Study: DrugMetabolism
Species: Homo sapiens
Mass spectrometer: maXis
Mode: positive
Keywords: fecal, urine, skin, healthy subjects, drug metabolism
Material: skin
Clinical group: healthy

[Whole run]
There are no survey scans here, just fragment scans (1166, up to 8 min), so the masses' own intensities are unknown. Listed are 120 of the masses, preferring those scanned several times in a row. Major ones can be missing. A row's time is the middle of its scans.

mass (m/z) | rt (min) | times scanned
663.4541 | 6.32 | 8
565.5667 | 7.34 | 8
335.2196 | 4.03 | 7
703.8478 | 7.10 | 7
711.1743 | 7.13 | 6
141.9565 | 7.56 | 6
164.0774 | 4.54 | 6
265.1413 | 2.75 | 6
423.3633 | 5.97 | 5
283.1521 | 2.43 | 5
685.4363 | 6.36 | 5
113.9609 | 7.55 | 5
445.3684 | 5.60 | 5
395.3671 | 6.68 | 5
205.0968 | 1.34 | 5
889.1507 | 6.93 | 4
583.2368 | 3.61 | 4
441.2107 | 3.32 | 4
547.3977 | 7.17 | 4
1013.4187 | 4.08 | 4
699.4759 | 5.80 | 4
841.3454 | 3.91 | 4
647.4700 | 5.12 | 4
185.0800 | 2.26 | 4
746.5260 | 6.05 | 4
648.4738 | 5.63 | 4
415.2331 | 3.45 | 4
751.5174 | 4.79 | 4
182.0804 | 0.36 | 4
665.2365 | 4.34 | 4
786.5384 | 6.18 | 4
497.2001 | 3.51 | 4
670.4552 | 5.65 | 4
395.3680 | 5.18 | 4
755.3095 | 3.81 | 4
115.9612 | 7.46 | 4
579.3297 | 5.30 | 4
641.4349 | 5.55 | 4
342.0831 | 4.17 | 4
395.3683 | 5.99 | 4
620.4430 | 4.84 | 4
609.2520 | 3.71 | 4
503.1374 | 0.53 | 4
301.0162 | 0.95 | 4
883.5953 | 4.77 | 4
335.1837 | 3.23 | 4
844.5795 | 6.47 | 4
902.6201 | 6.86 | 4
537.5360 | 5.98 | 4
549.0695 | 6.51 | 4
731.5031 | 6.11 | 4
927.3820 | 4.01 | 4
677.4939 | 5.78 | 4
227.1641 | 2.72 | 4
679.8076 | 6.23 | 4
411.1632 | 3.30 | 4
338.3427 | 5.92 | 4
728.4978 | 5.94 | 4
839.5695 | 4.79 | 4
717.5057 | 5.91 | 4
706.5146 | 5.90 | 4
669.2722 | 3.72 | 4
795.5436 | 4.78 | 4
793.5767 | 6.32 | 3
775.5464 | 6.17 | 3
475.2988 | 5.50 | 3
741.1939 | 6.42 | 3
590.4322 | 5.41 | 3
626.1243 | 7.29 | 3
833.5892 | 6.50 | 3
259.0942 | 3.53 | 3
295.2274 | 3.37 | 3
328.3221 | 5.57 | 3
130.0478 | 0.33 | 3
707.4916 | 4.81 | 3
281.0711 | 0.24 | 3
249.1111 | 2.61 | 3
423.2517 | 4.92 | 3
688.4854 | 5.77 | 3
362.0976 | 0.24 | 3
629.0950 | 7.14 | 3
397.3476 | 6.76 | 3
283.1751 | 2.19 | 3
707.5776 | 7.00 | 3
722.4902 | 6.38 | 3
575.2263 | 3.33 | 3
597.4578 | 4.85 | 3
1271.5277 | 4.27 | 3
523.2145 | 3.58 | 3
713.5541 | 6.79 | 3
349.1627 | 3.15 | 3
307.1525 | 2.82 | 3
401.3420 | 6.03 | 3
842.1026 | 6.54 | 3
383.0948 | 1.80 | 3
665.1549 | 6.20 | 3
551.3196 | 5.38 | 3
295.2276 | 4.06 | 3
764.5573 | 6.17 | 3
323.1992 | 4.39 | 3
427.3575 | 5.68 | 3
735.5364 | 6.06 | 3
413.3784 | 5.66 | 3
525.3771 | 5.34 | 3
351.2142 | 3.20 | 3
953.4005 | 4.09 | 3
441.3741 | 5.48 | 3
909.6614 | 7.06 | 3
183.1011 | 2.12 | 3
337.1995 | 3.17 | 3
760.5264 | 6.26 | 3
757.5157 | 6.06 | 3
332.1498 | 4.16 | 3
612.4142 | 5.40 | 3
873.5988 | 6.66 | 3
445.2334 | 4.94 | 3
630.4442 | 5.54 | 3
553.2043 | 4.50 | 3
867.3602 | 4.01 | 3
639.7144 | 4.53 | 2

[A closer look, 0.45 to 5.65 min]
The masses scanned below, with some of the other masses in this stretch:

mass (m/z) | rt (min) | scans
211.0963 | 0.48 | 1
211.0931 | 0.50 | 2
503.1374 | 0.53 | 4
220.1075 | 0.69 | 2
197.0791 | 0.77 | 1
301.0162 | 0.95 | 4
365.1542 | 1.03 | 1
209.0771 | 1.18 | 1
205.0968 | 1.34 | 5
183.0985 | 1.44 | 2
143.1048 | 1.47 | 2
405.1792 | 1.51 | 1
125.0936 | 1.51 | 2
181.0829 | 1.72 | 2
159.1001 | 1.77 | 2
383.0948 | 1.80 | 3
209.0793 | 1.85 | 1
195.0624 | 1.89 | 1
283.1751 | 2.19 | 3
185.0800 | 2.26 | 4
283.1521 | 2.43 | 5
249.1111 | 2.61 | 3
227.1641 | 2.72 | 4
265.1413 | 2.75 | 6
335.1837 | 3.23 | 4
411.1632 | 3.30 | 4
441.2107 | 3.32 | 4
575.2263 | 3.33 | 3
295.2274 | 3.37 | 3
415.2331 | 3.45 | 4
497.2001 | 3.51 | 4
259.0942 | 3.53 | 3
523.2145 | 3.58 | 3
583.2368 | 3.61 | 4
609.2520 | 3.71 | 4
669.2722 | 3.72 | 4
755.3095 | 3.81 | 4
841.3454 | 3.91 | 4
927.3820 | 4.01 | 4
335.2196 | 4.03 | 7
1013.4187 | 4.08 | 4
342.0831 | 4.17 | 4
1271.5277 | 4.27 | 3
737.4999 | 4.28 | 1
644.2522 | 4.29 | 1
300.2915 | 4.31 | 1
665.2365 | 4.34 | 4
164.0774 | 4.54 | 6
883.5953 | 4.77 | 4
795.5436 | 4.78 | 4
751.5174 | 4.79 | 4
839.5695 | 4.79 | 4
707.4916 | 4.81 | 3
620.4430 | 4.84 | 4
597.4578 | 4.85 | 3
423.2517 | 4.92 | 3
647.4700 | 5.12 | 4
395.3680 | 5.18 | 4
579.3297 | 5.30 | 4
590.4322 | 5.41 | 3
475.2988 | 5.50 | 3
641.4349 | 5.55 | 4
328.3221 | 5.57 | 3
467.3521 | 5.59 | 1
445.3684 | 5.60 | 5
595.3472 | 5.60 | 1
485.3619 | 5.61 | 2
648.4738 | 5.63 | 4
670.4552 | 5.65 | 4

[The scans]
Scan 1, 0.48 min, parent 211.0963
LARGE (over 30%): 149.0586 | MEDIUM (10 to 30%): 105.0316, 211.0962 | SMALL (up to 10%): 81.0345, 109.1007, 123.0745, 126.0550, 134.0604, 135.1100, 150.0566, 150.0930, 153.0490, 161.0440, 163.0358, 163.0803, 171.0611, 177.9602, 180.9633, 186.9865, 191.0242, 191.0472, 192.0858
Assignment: [M+H]+ of C11H14O4; best candidate, uncertain: 2-(2-Hydroxyethoxy)ethyl benzoate, O=C(OCCOCCO)c1ccccc1.
Structure candidates for C11H14O4 [M+H]+, most likely first:
  2-(2-Hydroxyethoxy)ethyl benzoate, O=C(OCCOCCO)c1ccccc1 66%
  other 34%
Fragment ions:
  m/z 81.0345 C5H5O+
  m/z 105.0316 C7H5O+
  m/z 109.1007 C8H13+
  m/z 149.0586 C9H9O2+ loss of C2H6O2
  m/z 211.0962 precursor

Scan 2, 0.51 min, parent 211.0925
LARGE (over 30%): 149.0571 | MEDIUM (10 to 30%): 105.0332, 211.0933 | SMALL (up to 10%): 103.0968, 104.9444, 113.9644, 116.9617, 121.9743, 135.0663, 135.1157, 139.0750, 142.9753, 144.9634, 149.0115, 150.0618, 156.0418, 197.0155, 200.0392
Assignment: Best ion formula, uncertain: C9H16NaO4+. A better scan would help confirm this.
Fragment ions:
  m/z 105.0332 C7H5O+
  m/z 139.0750 C8H11O2+
  m/z 149.0571 C7H10NaO2+ loss of C2H6O2
  m/z 211.0933 precursor

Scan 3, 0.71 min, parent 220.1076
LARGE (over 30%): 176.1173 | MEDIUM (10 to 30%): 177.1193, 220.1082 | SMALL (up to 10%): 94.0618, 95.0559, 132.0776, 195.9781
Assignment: Best ion formula, uncertain: C11H14N3O2+. The call may need more than this one scan.
Fragment ions:
  m/z 132.0776 C4H10N3O2+ loss of C7H4
  m/z 176.1173 C10H14N3+ loss of CO2
  m/z 220.1082 precursor

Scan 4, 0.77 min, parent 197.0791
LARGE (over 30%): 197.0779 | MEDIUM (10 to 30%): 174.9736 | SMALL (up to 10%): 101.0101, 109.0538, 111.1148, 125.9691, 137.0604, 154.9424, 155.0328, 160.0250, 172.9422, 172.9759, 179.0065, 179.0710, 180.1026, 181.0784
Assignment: Best ion formula, uncertain: C10H13O4+. May be an in-source fragment.

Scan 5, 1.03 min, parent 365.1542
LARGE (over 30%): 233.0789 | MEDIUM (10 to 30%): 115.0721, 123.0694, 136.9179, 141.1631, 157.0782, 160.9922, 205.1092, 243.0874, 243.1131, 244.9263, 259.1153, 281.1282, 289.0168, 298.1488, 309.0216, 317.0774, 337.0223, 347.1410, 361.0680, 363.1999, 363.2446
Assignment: Mass differences fit H2O to 347.1410. Low-mass fragments fit 141.1631 C10H21+.

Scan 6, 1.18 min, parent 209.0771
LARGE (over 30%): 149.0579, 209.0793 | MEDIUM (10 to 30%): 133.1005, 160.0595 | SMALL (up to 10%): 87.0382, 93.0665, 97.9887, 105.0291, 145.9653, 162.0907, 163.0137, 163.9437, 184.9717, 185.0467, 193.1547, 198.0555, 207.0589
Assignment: Best ion formula, uncertain: C9H14NaO4+. A better scan would help confirm this.

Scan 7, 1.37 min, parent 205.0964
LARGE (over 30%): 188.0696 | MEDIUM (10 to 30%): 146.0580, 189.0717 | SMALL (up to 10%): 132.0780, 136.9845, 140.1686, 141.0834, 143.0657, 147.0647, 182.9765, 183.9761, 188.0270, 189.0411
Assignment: [M+H]+ of C11H12N2O2, probably Tryptophan, NC(Cc1c[nH]c2ccccc12)C(=O)O. A better scan would help confirm this.
Structure candidates for C11H12N2O2 [M+H]+, most likely first:
  Tryptophan, NC(Cc1c[nH]c2ccccc12)C(=O)O 72%
  other 28%
Fragment ions:
  m/z 146.0580 C9H8NO+ loss of C2H5NO
  m/z 188.0696 C11H10NO2+ loss of NH3

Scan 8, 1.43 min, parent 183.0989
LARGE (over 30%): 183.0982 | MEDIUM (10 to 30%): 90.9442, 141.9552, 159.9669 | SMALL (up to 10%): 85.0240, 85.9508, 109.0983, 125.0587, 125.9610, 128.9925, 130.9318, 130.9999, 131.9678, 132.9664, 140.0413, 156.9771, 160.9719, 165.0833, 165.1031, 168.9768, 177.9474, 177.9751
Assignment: Likely inorganic or metal-containing ion. A better scan would help confirm this.

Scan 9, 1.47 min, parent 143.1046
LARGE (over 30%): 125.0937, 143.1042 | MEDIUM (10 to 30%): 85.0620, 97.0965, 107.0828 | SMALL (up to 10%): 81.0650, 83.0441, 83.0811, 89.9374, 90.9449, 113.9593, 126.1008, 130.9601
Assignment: Best ion formula, uncertain: C6H16NaO2+. Another ion of the same compound would help confirm this.
Fragment ions:
  m/z 125.0937 C6H14NaO+ loss of H2O
  m/z 143.1042 precursor

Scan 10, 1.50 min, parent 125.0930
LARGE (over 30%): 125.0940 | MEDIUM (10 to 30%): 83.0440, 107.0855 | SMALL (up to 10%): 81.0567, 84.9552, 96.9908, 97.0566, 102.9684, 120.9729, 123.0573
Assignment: Best ion formula, uncertain: C6H14NaO+. A better scan would help confirm this.

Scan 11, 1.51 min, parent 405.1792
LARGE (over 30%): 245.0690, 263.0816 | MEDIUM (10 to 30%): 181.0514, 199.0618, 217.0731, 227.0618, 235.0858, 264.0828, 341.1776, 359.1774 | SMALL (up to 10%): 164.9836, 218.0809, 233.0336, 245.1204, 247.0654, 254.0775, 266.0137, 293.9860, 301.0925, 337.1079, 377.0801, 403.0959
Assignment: Best ion formula, uncertain: C24H25N2O4+. A better scan would help confirm this.
Fragment ions:
  m/z 218.0809 C12H12NO3+
  m/z 235.0858 C15H11N2O+
  m/z 245.0690 C16H9N2O+
  m/z 254.0775 C15H12NO3+
  m/z 359.1774 C23H23N2O2+ loss of CH2O2

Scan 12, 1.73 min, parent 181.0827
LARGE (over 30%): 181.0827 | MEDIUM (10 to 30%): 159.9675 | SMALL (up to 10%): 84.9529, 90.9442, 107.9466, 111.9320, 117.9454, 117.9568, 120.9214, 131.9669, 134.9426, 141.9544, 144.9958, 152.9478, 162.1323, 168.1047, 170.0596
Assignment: Likely inorganic or metal-containing ion. A better scan would help confirm this.

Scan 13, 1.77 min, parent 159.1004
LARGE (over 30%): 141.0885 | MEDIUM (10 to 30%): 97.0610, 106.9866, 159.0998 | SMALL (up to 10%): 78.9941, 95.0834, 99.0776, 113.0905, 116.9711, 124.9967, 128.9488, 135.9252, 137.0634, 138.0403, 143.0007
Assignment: Best ion formula, uncertain: C8H15O3+. A better scan would help confirm this.

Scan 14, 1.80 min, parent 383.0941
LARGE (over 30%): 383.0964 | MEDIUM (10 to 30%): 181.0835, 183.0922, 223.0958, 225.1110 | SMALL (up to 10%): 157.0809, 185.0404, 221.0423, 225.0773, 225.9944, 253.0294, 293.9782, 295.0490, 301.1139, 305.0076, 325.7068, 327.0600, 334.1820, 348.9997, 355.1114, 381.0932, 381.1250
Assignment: Best ion formula, uncertain: C15H20NaO10+. A better scan would help confirm this.

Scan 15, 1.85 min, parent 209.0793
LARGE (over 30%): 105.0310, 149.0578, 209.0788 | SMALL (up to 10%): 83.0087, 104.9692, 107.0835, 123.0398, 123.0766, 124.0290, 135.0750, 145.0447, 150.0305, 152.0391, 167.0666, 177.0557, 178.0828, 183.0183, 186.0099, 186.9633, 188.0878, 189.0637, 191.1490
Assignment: Best ion formula, uncertain: C9H14NaO4+. A better scan would help confirm this.
Fragment ions:
  m/z 105.0310 C5H6NaO+
  m/z 123.0398 C5H8NaO2+ loss of C4H6O2
  m/z 123.0766 C6H12NaO+ loss of C3H2O3
  m/z 149.0578 C7H10NaO2+ loss of C2H4O2
  m/z 167.0666 C7H12NaO3+ loss of C2H2O
  m/z 209.0788 precursor

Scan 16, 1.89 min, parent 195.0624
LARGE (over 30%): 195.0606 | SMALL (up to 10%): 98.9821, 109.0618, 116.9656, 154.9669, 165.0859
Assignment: Best ion formula, uncertain: C8H12NaO4+.

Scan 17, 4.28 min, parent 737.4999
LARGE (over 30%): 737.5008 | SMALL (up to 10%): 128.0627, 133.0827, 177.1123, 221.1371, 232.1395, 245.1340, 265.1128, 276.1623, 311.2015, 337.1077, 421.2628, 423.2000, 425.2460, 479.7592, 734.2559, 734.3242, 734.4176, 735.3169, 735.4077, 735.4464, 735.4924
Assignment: Best ion formula, uncertain: C36H74NaO13+. Another ion of the same compound would help confirm this.

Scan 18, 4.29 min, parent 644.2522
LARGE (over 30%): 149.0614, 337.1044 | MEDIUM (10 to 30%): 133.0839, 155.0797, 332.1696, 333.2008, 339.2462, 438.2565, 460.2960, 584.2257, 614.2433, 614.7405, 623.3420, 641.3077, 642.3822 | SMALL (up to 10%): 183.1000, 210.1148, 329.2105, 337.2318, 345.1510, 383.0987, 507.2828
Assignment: Mass differences fit CH2O to 614.2433, C2H4O2 to 584.2257.

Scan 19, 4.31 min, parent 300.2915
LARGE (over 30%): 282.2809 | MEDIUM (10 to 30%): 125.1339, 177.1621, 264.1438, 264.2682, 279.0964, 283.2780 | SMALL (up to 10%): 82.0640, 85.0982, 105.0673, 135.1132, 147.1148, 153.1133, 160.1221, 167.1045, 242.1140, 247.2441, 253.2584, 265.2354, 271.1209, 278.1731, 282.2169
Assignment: C18H38NO2+; most likely C18H37NO2 as [M+H]+. No structure assigned.

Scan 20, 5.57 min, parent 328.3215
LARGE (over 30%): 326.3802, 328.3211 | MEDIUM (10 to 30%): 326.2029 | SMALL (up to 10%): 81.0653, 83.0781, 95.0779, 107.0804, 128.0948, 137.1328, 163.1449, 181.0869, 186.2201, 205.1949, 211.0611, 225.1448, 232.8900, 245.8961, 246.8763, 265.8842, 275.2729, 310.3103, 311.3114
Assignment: Best ion formula, uncertain: C20H42NO2+. Some main peaks are unassigned, so the spectrum may be mixed.

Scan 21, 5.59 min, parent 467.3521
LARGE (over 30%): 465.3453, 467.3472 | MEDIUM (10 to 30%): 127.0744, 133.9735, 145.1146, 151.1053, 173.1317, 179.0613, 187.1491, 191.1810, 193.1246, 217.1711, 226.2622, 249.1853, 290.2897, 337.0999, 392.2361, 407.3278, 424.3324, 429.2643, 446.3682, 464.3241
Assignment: Best ion formula, uncertain: C31H47O3+. A better scan would help confirm this.

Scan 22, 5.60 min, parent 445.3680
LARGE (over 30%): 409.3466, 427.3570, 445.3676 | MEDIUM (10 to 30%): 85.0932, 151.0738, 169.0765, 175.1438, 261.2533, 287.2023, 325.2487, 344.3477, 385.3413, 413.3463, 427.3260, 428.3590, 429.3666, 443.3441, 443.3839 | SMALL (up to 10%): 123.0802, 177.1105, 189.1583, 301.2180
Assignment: Best ion formula, uncertain: C29H49O3+.

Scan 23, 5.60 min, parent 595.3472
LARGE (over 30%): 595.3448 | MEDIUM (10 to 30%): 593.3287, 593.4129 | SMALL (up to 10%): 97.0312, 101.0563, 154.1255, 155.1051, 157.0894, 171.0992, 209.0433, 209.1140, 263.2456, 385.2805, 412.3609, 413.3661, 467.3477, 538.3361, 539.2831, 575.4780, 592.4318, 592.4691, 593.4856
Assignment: Best ion formula, uncertain: C30H52NaO10+. Another ion of the same compound would help confirm this.

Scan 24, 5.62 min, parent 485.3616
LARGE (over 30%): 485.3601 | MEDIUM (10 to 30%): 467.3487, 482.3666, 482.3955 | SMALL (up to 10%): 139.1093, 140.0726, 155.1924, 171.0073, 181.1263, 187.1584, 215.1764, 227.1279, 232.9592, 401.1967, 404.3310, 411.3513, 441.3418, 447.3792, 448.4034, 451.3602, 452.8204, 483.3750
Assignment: Best ion formula, uncertain: C31H49O4+.

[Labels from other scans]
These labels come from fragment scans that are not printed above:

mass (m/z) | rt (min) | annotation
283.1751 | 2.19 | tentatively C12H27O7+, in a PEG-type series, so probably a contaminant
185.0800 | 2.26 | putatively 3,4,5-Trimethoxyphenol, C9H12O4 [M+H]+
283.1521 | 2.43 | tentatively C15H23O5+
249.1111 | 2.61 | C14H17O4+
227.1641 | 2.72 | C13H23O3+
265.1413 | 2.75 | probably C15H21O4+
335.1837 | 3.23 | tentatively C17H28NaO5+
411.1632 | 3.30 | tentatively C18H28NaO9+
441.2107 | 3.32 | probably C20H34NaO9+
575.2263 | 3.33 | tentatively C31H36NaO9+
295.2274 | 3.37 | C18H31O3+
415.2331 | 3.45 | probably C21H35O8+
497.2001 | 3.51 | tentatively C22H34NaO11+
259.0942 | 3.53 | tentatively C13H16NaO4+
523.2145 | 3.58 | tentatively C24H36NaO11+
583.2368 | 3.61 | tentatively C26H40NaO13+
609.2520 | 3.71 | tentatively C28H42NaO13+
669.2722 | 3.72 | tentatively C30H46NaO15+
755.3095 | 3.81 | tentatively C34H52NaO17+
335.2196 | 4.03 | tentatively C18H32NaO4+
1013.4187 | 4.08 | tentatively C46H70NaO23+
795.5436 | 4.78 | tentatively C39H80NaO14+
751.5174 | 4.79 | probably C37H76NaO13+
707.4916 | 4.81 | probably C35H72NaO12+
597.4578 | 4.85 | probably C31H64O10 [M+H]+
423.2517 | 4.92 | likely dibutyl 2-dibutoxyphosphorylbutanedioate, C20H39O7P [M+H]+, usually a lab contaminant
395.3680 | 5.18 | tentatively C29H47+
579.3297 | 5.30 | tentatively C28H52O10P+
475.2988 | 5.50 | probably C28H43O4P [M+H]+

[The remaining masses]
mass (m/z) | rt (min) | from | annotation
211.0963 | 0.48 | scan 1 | tentatively 2-(2-Hydroxyethoxy)ethyl benzoate, C11H14O4 [M+H]+, usually a lab contaminant
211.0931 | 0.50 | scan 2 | tentatively C9H16NaO4+
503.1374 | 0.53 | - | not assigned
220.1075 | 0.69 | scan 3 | tentatively C11H14N3O2+
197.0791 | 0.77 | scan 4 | tentatively C10H13O4+
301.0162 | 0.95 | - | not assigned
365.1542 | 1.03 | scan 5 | not assigned
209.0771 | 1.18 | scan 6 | tentatively C9H14NaO4+
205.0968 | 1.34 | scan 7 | likely Tryptophan, C11H12N2O2 [M+H]+
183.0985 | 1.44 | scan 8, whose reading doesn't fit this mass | not assigned
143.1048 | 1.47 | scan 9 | tentatively C6H16NaO2+
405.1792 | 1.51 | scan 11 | tentatively C24H25N2O4+
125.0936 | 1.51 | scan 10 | tentatively C6H14NaO+
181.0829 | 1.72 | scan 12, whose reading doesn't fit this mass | not assigned
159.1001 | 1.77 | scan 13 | tentatively C8H15O3+
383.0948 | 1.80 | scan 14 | tentatively C15H20NaO10+
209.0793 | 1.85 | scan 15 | tentatively C9H14NaO4+
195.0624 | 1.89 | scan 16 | tentatively C8H12NaO4+
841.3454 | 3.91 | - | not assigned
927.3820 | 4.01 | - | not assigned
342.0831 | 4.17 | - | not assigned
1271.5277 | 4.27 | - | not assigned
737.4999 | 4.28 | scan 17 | tentatively C36H74NaO13+
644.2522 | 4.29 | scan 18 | not assigned
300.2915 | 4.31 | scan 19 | probably C18H37NO2 [M+H]+
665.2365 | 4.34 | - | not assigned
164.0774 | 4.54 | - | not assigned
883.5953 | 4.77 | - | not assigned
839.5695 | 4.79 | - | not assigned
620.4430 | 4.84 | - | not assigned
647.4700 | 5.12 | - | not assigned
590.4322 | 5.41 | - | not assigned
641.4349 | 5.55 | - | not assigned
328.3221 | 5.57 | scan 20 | tentatively C20H42NO2+ (the spectrum may be mixed)
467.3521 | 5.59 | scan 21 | tentatively C31H47O3+
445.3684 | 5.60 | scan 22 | tentatively C29H49O3+
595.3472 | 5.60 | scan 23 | tentatively C30H52NaO10+
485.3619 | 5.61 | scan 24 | tentatively C31H49O4+
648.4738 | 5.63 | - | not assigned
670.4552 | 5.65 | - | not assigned